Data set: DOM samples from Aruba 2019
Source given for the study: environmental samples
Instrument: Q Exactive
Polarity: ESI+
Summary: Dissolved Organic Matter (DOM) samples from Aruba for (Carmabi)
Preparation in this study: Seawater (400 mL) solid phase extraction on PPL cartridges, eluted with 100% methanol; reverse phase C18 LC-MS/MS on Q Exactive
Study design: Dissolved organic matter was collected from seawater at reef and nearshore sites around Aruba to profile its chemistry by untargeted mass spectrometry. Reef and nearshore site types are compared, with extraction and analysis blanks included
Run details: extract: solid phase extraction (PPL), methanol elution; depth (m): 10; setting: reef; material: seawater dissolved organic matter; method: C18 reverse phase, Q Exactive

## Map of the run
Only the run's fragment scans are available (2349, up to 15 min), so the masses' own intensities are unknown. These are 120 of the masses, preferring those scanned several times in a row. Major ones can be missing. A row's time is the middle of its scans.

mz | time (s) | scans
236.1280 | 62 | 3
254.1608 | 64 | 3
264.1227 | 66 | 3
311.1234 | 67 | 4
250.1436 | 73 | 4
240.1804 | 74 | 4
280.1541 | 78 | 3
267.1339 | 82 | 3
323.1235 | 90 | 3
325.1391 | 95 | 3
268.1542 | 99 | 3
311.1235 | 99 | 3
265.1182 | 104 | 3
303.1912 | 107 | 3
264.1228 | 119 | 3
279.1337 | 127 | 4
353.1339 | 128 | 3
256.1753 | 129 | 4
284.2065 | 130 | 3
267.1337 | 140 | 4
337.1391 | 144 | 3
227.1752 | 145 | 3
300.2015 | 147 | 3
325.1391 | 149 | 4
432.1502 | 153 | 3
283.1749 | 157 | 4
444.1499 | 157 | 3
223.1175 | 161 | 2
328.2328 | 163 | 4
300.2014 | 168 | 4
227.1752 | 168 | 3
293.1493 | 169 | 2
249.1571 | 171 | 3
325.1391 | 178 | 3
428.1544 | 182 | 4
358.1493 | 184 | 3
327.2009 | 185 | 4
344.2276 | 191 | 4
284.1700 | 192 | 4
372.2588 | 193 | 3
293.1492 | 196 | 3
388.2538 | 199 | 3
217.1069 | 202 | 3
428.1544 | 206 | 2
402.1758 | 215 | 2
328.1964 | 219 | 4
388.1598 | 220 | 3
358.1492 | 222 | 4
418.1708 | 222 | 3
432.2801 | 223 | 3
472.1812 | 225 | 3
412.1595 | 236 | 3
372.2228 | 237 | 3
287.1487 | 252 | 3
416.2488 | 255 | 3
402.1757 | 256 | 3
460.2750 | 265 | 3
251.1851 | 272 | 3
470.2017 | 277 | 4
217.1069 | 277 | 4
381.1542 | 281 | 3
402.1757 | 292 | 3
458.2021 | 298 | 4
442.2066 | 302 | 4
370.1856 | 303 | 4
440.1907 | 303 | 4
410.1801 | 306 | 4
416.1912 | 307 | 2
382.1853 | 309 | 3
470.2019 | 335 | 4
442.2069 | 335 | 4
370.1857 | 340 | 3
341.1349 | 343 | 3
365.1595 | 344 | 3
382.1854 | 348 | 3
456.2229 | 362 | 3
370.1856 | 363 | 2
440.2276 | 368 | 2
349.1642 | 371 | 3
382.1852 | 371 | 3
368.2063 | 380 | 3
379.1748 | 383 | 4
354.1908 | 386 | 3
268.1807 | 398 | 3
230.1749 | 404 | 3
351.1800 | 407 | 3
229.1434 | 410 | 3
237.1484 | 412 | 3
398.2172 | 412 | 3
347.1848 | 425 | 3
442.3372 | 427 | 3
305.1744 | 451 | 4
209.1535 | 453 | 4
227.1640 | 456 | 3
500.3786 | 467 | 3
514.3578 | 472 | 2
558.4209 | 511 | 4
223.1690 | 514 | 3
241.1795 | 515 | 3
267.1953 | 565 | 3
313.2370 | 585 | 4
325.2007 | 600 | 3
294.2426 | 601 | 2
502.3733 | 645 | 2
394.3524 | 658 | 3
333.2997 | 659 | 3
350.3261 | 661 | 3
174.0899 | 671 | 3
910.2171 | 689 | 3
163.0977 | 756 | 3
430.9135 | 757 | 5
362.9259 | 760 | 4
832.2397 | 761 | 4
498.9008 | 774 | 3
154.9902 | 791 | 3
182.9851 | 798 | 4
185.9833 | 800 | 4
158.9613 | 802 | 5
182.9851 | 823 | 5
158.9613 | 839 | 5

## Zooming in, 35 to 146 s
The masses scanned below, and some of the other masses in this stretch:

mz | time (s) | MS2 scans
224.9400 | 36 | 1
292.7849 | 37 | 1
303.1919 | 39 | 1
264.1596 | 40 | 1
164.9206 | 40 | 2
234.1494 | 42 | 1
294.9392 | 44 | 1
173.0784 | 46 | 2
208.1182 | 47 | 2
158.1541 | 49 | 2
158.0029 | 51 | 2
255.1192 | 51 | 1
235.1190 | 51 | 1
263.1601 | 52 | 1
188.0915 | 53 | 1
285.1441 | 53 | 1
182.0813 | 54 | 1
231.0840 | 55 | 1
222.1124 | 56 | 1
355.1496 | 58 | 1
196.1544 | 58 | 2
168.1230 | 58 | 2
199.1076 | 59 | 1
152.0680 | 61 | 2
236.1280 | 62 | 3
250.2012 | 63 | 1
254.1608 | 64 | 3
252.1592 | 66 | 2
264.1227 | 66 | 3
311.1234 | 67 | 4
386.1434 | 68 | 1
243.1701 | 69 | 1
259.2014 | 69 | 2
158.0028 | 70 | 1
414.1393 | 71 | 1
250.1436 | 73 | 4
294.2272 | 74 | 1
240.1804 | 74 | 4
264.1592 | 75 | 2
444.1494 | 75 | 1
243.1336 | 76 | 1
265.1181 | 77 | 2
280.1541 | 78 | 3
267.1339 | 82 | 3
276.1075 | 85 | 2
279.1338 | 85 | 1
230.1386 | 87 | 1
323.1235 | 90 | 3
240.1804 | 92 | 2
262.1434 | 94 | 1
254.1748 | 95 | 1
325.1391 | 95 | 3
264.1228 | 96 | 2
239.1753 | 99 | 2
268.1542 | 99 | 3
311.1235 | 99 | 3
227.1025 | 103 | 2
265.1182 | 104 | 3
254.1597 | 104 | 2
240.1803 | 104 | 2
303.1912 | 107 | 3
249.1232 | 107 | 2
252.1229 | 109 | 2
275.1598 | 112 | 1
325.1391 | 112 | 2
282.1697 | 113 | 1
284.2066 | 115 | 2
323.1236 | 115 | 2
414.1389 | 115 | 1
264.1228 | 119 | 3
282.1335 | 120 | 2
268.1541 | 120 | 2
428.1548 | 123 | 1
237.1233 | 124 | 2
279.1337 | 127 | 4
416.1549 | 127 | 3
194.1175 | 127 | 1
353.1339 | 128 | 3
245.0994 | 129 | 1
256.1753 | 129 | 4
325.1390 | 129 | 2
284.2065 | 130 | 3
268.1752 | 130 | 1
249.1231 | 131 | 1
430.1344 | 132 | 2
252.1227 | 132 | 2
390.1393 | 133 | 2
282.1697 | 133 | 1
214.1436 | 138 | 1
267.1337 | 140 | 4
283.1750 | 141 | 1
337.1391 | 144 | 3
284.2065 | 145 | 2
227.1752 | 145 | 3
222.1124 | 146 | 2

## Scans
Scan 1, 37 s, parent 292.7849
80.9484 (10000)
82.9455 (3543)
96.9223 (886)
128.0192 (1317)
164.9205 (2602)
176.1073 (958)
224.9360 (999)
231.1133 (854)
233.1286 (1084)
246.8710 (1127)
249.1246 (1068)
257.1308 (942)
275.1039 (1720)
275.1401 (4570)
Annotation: Reads as inorganic or metal-containing ion. This scan alone may not settle the call.

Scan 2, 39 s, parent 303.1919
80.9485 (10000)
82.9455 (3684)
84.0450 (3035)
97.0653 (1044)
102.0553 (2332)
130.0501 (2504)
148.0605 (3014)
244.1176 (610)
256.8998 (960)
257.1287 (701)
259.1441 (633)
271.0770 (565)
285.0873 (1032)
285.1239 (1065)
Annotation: Fragments with one fitting formula: 148.0605 C5H10NO4+, 130.0501 C5H8NO3+, 102.0553 C4H8NO2+, 97.0653 C6H9O+, 84.0450 C4H6NO+. Possible markers: 84.0450 (glutamate or glutamine fragment).

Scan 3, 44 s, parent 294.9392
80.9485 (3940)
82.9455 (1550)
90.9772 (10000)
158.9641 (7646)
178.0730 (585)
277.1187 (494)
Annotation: Reads as salt cluster ion.

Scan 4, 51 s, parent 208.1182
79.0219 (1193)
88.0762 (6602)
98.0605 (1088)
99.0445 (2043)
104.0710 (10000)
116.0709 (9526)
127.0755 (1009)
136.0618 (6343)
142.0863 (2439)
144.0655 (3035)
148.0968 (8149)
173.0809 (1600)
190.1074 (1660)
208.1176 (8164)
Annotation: Composition C8H18NO5+; not identified further.
Annotated peaks: 88.0762: C4H10NO+ | 98.0605: C5H8NO+ | 99.0445: C5H7O2+ | 104.0710: C4H10NO2+ | 116.0709: C5H10NO2+ loss of C3H8O3 | 127.0755: C7H11O2+ | 142.0863: C7H12NO2+ | 144.0655: C6H10NO3+ | 148.0968: C6H14NO3+ loss of C2H4O2 | 173.0809: C8H13O4+ loss of H2O + NH3 | 190.1074: C8H16NO4+ loss of H2O | 208.1176: precursor

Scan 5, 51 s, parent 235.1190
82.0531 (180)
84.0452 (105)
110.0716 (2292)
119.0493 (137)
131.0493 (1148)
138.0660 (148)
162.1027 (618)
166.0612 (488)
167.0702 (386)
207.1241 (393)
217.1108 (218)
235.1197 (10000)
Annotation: Composition C11H15N4O2+; not identified further. Likely class: Carboxylic acids and derivatives.
Annotated peaks: 84.0452: C4H6NO+ | 110.0716: C5H8N3+ | 119.0493: C8H7O+ | 131.0493: C9H7O+ | 138.0660: C6H8N3O+ loss of C5H7NO | 162.1027: C9H12N3+ loss of C2H3NO2 | 166.0612: C7H8N3O2+ loss of C4H7N | 207.1241: C10H15N4O+ loss of CO | 235.1197: precursor

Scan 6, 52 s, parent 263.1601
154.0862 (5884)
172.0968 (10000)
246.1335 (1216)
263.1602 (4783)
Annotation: Likely formula C11H22N2O5 ([M+H]+, ion C11H23N2O5+).
Annotated peaks: 154.0862: C8H12NO2+ | 172.0968: C8H14NO3+ loss of C3H9NO2 | 246.1335: C11H20NO5+ loss of NH3 | 263.1602: precursor

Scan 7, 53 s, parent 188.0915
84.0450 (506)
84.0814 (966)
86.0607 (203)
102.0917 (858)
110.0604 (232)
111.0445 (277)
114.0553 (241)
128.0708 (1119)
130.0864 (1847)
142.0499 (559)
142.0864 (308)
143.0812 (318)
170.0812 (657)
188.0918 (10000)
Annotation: Likely formula C8H13NO4 ([M+H]+, ion C8H14NO4+).
Annotated peaks: 84.0450: C4H6NO+ | 84.0814: C5H10N+ | 86.0607: C4H8NO+ | 102.0917: C5H12NO+ loss of C3H2O3 | 110.0604: C6H8NO+ loss of C2H6O3 | 111.0445: C6H7O2+ loss of C2H7NO2 | 114.0553: C5H8NO2+ loss of C3H6O2 | 128.0708: C6H10NO2+ loss of C2H4O2 | 130.0864: C6H12NO2+ loss of C2H2O2 | 142.0499: C6H8NO3+ loss of C2H6O | 142.0864: C7H12NO2+ loss of CH2O2 | 170.0812: C8H12NO3+ loss of H2O | 188.0918: precursor

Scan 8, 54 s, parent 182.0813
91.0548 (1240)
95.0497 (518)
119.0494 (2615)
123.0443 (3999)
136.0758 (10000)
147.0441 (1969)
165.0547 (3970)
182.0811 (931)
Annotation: C9H11NO3, seen as [M+H]+. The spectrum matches Tyrosine, NC(Cc1ccc(O)cc1)C(=O)O (MSI level 2).
Annotated peaks: 91.0548: C7H7+ loss of C2H5NO3 | 95.0497: C6H7O+ loss of C3H5NO2 | 119.0494: C8H7O+ loss of CH5NO2 | 123.0443: C7H7O2+ loss of C2H5NO | 136.0758: C8H10NO+ loss of CH2O2 | 147.0441: C9H7O2+ loss of H2O + NH3 | 165.0547: C9H9O3+ loss of NH3 | 182.0811: precursor

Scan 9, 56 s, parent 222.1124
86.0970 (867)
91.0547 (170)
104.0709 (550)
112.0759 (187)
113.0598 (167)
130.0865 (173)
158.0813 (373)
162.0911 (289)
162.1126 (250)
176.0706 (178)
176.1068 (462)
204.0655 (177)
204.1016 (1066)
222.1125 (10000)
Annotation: Likely formula C12H15NO3 ([M+H]+, ion C12H16NO3+).
Annotated peaks: 86.0970: C5H12N+ | 91.0547: C7H7+ | 104.0709: C4H10NO2+ | 112.0759: C6H10NO+ | 113.0598: C6H9O2+ | 130.0865: C6H12NO2+ loss of C6H4O | 158.0813: C7H12NO3+ loss of C5H4 | 162.0911: C10H12NO+ loss of C2H4O2 | 176.0706: C10H10NO2+ loss of C2H6O | 176.1068: C11H14NO+ loss of CH2O2 | 204.1016: C12H14NO2+ loss of H2O | 222.1125: precursor

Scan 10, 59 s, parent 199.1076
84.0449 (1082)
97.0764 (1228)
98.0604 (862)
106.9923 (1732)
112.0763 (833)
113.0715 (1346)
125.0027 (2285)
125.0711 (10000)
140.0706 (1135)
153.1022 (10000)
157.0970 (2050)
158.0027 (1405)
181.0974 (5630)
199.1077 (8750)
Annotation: Composition C9H15N2O3+; not identified further.
Annotated peaks: 84.0449: C4H6NO+ | 97.0764: C5H9N2+ | 98.0604: C5H8NO+ | 112.0763: C6H10NO+ loss of C3H5NO2 | 113.0715: C5H9N2O+ loss of C4H6O2 | 125.0711: C6H9N2O+ loss of C3H6O2 | 140.0706: C7H10NO2+ loss of C2H5NO | 153.1022: C8H13N2O+ loss of CH2O2 | 157.0970: C7H13N2O2+ loss of C2H2O | 181.0974: C9H13N2O2+ loss of H2O | 199.1077: precursor

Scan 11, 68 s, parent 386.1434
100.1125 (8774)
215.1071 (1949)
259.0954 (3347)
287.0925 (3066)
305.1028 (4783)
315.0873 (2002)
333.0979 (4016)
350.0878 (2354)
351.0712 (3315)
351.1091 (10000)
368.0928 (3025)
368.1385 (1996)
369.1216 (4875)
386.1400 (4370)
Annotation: Composition C17H24NO9+; not identified further.
Annotated peaks: 215.1071: C14H15O2+ | 287.0925: C16H15O5+ | 305.1028: C16H17O6+ | 315.0873: C17H15O6+ | 333.0979: C17H17O7+ loss of 2 H2O + NH3

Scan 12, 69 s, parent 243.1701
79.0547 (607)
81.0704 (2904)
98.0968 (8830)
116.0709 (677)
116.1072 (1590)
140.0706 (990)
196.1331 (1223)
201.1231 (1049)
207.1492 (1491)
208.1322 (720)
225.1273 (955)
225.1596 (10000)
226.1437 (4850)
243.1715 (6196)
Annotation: Composition C12H23N2O3+; not identified further.
Annotated peaks: 79.0547: C6H7+ | 81.0704: C6H9+ | 98.0968: C6H12N+ | 116.0709: C5H10NO2+ | 116.1072: C6H14NO+ | 140.0706: C7H10NO2+ | 196.1331: C11H18NO2+ loss of CH5NO | 201.1231: C9H17N2O3+ loss of C3H6 | 207.1492: C12H19N2O+ loss of 2 H2O | 225.1596: C12H21N2O2+ loss of H2O | 226.1437: C12H20NO3+ loss of NH3 | 243.1715: precursor

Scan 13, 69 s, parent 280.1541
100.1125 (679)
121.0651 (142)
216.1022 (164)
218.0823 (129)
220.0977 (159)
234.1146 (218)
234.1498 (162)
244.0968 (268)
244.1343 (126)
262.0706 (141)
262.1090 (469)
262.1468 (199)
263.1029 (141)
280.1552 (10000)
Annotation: Composition C15H22NO4+; not identified further.
Annotated peaks: 100.1125: C6H14N+ | 121.0651: C8H9O+ | 216.1022: C13H14NO2+ | 218.0823: C12H12NO3+ | 220.0977: C12H14NO3+ loss of C3H8O | 234.1498: C14H20NO2+ loss of CH2O2 | 244.1343: C15H18NO2+ loss of 2 H2O | 280.1552: precursor

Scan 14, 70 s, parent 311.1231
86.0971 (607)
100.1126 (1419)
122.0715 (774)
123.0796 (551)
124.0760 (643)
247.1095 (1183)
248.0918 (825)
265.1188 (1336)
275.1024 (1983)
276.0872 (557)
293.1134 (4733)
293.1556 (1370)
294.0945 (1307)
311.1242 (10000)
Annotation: Composition C14H19N2O6+; not identified further.
Annotated peaks: 86.0971: C5H12N+ | 100.1126: C6H14N+ | 124.0760: C7H10NO+ | 248.0918: C13H14NO4+ loss of CH5NO2 | 265.1188: C13H17N2O4+ loss of CH2O2 | 275.1024: C14H15N2O4+ loss of 2 H2O | 276.0872: C14H14NO5+ loss of H2O + NH3 | 293.1134: C14H17N2O5+ loss of H2O | 311.1242: precursor

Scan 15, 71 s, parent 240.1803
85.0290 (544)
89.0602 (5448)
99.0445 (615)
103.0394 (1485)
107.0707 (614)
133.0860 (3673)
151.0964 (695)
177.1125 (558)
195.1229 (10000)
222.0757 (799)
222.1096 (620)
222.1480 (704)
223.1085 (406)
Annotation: Likely formula C10H22O5 ([M+NH4]+, ion C10H26NO5+). Likely class: Organooxygen compounds.
Ranked candidates for C10H22O5 [M+NH4]+: 3,6,9,12-Tetraoxatetradecan-1-ol, CCOCCOCCOCCOCCO 0.43 | something else 0.57
Annotated peaks: 85.0290: C4H5O2+ | 89.0602: C4H9O2+ | 99.0445: C5H7O2+ | 103.0394: C4H7O3+ | 107.0707: C4H11O3+ | 151.0964: C6H15O4+ loss of C4H11NO | 177.1125: C8H17O4+ | 195.1229: C8H19O5+ loss of C2H7N

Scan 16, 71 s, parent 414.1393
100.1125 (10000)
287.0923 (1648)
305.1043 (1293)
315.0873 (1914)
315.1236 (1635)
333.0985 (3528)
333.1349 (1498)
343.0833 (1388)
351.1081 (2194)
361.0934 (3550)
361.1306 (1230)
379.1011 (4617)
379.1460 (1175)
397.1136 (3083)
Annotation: Composition C18H24NO10+; not identified further.
Annotated peaks: 287.0923: C16H15O5+ | 315.0873: C17H15O6+ | 351.1081: C17H19O8+ loss of CH5NO2 | 361.0934: C18H17O8+ loss of 2 H2O + NH3 | 397.1136: C18H21O10+ loss of NH3

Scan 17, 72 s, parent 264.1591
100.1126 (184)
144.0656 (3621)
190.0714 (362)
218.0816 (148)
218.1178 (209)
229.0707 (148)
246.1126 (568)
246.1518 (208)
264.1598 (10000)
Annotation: Composition C15H22NO3+; not identified further.
Annotated peaks: 100.1126: C6H14N+ | 144.0656: C6H10NO3+ | 218.1178: C13H16NO2+ loss of C2H6O | 264.1598: precursor

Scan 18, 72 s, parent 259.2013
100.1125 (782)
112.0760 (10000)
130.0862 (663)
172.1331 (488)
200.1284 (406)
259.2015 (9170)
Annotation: Composition C13H27N2O3+; not identified further.
Annotated peaks: 100.1125: C6H14N+ | 112.0760: C6H10NO+ | 130.0862: C6H12NO2+ | 172.1331: C9H18NO2+ loss of C4H9NO | 200.1284: C10H18NO3+ loss of C3H9N | 259.2015: precursor

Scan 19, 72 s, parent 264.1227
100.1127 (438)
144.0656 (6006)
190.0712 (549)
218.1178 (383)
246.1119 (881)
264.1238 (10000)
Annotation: Likely formula C14H17NO4 ([M+H]+, ion C14H18NO4+).
Ranked candidates for C14H17NO4 [M+H]+: 2-morpholin-4-yl-4-oxo-4-phenylbutanoic acid, O=C(CC(C(=O)O)N1CCOCC1)c1ccccc1 0.31 | something else 0.69
Annotated peaks: 100.1127: C6H14N+ | 144.0656: C6H10NO3+ | 218.1178: C13H16NO2+ loss of CH2O2 | 246.1119: C14H16NO3+ loss of H2O | 264.1238: precursor

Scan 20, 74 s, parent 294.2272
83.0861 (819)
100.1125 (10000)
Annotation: Likely formula C14H31NO5 ([M+H]+, ion C14H32NO5+). Likely class: Organooxygen compounds.
Ranked candidates for C14H31NO5 [M+H]+: NCCCCCCOCCOCCOCCOCCO (in silico) 0.14 | something else 0.86
Annotated peaks: 83.0861: C6H11+ | 100.1125: C6H14N+

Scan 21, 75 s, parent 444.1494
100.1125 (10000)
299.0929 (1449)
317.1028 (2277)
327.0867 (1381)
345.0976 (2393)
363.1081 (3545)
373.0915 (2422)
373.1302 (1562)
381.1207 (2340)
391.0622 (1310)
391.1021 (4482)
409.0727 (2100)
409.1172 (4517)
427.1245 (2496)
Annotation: Composition C19H26NO11+; not identified further.
Annotated peaks: 317.1028: C17H17O6+ | 327.0867: C18H15O6+ | 345.0976: C18H17O7+ | 363.1081: C18H19O8+ | 373.0915: C19H17O8+ | 391.1021: C19H19O9+ loss of 2 H2O + NH3 | 427.1245: C19H23O11+ loss of NH3

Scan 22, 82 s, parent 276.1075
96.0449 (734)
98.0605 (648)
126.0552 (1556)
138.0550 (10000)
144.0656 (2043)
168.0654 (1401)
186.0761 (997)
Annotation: Composition C11H18NO7+; not identified further. Likely class: Organooxygen compounds.
Annotated peaks: 96.0449: C5H6NO+ | 98.0605: C5H8NO+ | 126.0552: C6H8NO2+ | 138.0550: C7H8NO2+ | 144.0656: C6H10NO3+ | 168.0654: C8H10NO3+ | 186.0761: C8H12NO4+ loss of C3H6O3

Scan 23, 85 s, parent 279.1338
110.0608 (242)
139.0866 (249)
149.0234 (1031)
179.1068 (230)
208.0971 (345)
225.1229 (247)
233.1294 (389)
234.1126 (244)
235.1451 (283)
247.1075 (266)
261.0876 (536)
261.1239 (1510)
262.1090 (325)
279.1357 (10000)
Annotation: Likely formula C14H18N2O4 ([M+H]+, ion C14H19N2O4+).
Annotated peaks: 110.0608: C6H8NO+ | 139.0866: C7H11N2O+ | 149.0234: C8H5O3+ | 179.1068: C11H15O2+ | 208.0971: C11H14NO3+ loss of C3H5NO | 225.1229: C11H17N2O3+ loss of C3H2O | 233.1294: C13H17N2O2+ loss of CH2O2 | 234.1126: C13H16NO3+ loss of CH3NO | 235.1451: C13H19N2O2+ loss of CO2 | 247.1075: C13H15N2O3+ loss of CH4O | 261.1239: C14H17N2O3+ loss of H2O | 279.1357: precursor

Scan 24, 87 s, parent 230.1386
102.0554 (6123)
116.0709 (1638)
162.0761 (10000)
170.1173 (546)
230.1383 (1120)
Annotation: Likely formula C11H19NO4 ([M+H]+, ion C11H20NO4+).
Annotated peaks: 102.0554: C4H8NO2+ | 116.0709: C5H10NO2+ | 162.0761: C6H12NO4+ loss of C5H8 | 170.1173: C9H16NO2+ loss of C2H4O2 | 230.1383: precursor

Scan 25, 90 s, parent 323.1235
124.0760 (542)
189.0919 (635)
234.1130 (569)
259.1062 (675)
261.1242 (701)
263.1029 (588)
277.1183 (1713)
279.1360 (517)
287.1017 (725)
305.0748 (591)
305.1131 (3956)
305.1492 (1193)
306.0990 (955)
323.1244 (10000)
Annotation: Composition C15H19N2O6+; not identified further.
Annotated peaks: 124.0760: C7H10NO+ | 189.0919: C12H13O2+ | 234.1130: C13H16NO3+ loss of C2H3NO3 | 259.1062: C11H17NO6+• | 261.1242: C14H17N2O3+ loss of CH2O3 | 263.1029: C13H15N2O4+ loss of C2H4O2 | 277.1183: C14H17N2O4+ loss of CH2O2 | 305.1131: C15H17N2O5+ loss of H2O | 323.1244: precursor

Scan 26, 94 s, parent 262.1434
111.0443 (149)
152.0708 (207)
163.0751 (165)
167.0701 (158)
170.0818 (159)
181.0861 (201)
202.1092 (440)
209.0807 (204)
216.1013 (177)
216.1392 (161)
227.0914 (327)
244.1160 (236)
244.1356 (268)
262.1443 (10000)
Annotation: Composition C15H20NO3+; not identified further.
Annotated peaks: 111.0443: C6H7O2+ | 152.0708: C8H10NO2+ | 163.0751: C10H11O2+ loss of C5H9NO | 167.0701: C9H11O3+ loss of C6H9N | 170.0818: C8H12NO3+ loss of C7H8 | 181.0861: C10H13O3+ loss of C5H7N | 216.1013: C13H14NO2+ loss of C2H6O | 216.1392: C14H18NO+ loss of CH2O2 | 262.1443: precursor

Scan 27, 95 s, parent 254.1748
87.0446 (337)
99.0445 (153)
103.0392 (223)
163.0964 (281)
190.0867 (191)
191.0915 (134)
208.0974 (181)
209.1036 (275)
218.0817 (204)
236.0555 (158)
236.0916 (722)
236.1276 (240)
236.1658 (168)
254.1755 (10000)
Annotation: Best ion formula, uncertain: C14H24NO3+. This spectrum alone may not be enough to confirm it.

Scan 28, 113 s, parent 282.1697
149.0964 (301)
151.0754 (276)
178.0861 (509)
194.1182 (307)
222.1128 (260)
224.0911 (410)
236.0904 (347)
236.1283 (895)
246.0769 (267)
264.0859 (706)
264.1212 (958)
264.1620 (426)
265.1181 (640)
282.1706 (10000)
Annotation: Likely formula C15H23NO4 ([M+H]+, ion C15H24NO4+).
Annotated peaks: 149.0964: C10H13O+ | 151.0754: C9H11O2+ | 178.0861: C10H12NO2+ | 194.1182: C11H16NO2+ loss of C4H8O2 | 222.1128: C12H16NO3+ loss of C3H8O | 224.0911: C11H14NO4+ loss of C4H10 | 236.1283: C13H18NO3+ loss of C2H6O | 282.1706: precursor

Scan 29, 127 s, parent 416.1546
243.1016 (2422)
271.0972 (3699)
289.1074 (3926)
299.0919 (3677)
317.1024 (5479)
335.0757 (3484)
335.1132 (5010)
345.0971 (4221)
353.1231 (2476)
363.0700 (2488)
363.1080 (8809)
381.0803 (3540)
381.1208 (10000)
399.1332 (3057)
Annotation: Likely formula C18H22O10 ([M+NH4]+, ion C18H26NO10+).
Annotated peaks: 243.1016: C15H15O3+ | 271.0972: C16H15O4+ | 289.1074: C16H17O5+ | 299.0919: C17H15O5+ | 317.1024: C17H17O6+ | 335.0757: C16H15O8+ | 335.1132: C17H19O7+ | 345.0971: C18H17O7+ | 353.1231: C17H21O8+ loss of CH5NO2 | 363.1080: C18H19O8+ loss of 2 H2O + NH3

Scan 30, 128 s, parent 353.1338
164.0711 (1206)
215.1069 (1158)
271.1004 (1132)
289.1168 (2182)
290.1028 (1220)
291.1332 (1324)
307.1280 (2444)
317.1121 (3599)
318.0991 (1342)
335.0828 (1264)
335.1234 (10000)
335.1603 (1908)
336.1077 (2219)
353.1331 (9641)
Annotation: Best ion formula, uncertain: C16H21N2O7+.
Annotated peaks: 164.0711: C9H10NO2+ | 215.1069: C14H15O2+ | 289.1168: C12H19NO7+• | 290.1028: C15H16NO5+ loss of CH5NO2 | 335.1234: C16H19N2O6+ loss of H2O | 336.1077: C16H18NO7+ loss of NH3 | 353.1331: precursor

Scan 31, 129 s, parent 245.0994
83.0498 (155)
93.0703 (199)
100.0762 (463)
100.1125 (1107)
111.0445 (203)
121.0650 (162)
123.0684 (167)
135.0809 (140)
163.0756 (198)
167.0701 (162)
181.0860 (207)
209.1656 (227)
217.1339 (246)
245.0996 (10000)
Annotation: Composition C9H18NaO6+; not identified further. Another ion of the same compound would help confirm this.

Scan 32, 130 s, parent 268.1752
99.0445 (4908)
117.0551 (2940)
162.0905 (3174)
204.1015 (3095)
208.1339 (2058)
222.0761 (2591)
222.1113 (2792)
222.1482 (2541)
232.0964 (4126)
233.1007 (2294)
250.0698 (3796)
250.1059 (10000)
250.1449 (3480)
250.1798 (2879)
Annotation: Best ion formula, uncertain: C11H26NO6+. This spectrum alone may not be enough to confirm it.

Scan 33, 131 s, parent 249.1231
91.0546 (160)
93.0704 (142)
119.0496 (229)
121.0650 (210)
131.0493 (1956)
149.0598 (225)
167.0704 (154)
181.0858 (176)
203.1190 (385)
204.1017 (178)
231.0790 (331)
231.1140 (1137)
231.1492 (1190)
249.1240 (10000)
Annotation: Likely formula C13H16N2O3 ([M+H]+, ion C13H17N2O3+).
Annotated peaks: 91.0546: C7H7+ | 93.0704: C7H9+ | 119.0496: C8H7O+ | 121.0650: C8H9O+ | 131.0493: C9H7O+ | 149.0598: C9H9O2+ | 167.0704: C9H11O3+ loss of C4H6N2 | 181.0858: C10H13O3+ loss of C3H4N2 | 203.1190: C12H15N2O+ loss of CH2O2 | 204.1017: C12H14NO2+ loss of CH3NO | 231.1140: C13H15N2O2+ loss of H2O | 249.1240: precursor

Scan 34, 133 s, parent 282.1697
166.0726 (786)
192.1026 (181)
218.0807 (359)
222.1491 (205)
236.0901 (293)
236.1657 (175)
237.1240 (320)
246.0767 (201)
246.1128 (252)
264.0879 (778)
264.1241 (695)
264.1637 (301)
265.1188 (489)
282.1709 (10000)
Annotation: Best ion formula, uncertain: C15H24NO4+. This scan alone may not settle the call.

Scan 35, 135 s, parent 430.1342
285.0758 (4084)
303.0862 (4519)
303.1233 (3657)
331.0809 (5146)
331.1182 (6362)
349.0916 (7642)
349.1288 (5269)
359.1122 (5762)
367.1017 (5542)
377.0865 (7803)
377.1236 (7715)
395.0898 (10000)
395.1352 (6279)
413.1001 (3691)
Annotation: Likely formula C18H20O11 ([M+NH4]+, ion C18H24NO11+).
Annotated peaks: 285.0758: C16H13O5+ | 303.0862: C16H15O6+ | 303.1233: C17H19O5+ | 331.0809: C17H15O7+ | 349.0916: C17H17O8+ | 377.0865: C18H17O9+ loss of 2 H2O + NH3

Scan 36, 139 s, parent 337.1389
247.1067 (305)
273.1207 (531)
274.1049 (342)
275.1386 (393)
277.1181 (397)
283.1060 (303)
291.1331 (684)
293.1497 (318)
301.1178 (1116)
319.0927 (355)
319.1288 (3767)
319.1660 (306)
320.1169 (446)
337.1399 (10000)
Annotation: Likely formula C16H20N2O6 ([M+H]+, ion C16H21N2O6+).
Annotated peaks: 273.1207: C12H19NO6+• | 275.1386: C15H19N2O3+ loss of CH2O3 | 277.1181: C14H17N2O4+ loss of C2H4O2 | 293.1497: C15H21N2O4+ loss of CO2 | 301.1178: C16H17N2O4+ loss of 2 H2O | 319.1288: C16H19N2O5+ loss of H2O | 337.1399: precursor

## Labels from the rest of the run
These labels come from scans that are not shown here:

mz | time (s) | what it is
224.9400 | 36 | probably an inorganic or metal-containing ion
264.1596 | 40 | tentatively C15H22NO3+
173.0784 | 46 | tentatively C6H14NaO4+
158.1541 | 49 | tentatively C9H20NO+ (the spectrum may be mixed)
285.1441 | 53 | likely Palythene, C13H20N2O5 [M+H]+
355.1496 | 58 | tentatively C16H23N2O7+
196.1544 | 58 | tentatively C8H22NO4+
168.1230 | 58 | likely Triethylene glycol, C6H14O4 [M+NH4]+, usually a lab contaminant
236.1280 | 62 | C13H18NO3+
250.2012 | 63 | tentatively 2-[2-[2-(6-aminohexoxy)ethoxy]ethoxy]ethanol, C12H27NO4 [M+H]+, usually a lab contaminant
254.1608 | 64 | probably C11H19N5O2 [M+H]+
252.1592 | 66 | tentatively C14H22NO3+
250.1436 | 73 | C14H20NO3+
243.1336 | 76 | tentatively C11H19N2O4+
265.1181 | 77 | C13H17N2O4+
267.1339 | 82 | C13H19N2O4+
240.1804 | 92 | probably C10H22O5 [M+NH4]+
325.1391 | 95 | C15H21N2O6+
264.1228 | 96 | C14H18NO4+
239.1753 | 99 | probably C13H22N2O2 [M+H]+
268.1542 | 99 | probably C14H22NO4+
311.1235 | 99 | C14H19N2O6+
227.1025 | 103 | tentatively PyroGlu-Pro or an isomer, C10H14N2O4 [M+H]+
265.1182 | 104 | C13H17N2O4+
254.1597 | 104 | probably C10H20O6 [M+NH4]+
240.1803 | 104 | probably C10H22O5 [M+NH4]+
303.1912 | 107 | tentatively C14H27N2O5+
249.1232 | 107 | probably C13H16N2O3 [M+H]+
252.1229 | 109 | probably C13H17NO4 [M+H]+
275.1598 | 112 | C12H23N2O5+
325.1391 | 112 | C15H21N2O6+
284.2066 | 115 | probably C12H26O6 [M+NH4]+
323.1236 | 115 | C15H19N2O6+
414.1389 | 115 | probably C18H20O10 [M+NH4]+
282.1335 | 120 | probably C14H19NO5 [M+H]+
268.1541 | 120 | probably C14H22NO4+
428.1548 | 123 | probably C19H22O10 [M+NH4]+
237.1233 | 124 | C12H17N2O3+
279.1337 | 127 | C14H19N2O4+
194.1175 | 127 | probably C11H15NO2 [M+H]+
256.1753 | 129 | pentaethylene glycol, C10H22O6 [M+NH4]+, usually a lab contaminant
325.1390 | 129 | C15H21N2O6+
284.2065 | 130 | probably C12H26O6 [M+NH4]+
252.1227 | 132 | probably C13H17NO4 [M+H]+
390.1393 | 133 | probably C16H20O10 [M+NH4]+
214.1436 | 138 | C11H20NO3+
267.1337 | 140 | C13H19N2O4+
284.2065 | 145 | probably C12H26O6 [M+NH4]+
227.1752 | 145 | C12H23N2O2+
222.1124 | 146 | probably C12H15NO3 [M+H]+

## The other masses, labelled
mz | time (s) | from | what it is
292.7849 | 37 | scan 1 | probably an inorganic or metal-containing ion
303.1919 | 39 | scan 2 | unknown
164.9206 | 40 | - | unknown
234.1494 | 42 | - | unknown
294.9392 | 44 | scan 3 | probably a salt cluster ion
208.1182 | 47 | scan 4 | C8H18NO5+
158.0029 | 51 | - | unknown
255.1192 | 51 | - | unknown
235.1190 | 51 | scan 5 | C11H15N4O2+
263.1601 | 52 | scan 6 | probably C11H22N2O5 [M+H]+
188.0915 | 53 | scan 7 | probably C8H13NO4 [M+H]+
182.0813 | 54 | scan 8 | putatively Tyrosine, C9H11NO3 [M+H]+
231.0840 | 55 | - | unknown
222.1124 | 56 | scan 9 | probably C12H15NO3 [M+H]+
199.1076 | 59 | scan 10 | C9H15N2O3+
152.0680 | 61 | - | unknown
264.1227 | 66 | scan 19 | probably C14H17NO4 [M+H]+
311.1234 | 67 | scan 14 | C14H19N2O6+
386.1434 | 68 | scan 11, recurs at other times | C17H24NO9+ (perhaps background, or a peak's tail)
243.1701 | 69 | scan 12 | C12H23N2O3+
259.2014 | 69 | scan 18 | C13H27N2O3+
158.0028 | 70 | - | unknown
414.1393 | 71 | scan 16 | C18H24NO10+
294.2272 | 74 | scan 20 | probably C14H31NO5 [M+H]+
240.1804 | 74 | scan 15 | probably C10H22O5 [M+NH4]+
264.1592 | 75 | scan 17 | C15H22NO3+
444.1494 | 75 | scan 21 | C19H26NO11+
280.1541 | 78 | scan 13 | C15H22NO4+
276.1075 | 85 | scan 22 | C11H18NO7+
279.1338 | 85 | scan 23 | probably C14H18N2O4 [M+H]+
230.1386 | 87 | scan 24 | probably C11H19NO4 [M+H]+
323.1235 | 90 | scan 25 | C15H19N2O6+
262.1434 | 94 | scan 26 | C15H20NO3+
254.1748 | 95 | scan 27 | tentatively C14H24NO3+
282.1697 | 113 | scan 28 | probably C15H23NO4 [M+H]+
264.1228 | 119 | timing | probably [M+H-H2O]+ of the molecule that gives 282.1335 (C14H19NO5)
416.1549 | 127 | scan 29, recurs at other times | probably C18H22O10 [M+NH4]+ (perhaps background, or a peak's tail)
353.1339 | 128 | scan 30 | tentatively C16H21N2O7+
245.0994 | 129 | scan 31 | probably C9H18NaO6+
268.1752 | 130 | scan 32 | tentatively C11H26NO6+
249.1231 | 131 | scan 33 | probably C13H16N2O3 [M+H]+
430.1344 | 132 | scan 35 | probably C18H20O11 [M+NH4]+
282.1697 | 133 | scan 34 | tentatively C15H24NO4+
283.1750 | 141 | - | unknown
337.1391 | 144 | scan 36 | probably C16H20N2O6 [M+H]+

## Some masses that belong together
- At 120 s, 2 masses probably come from one molecule, C14H19NO5: 282.1335 [M+H]+ and 264.1228 [M+H-H2O]+.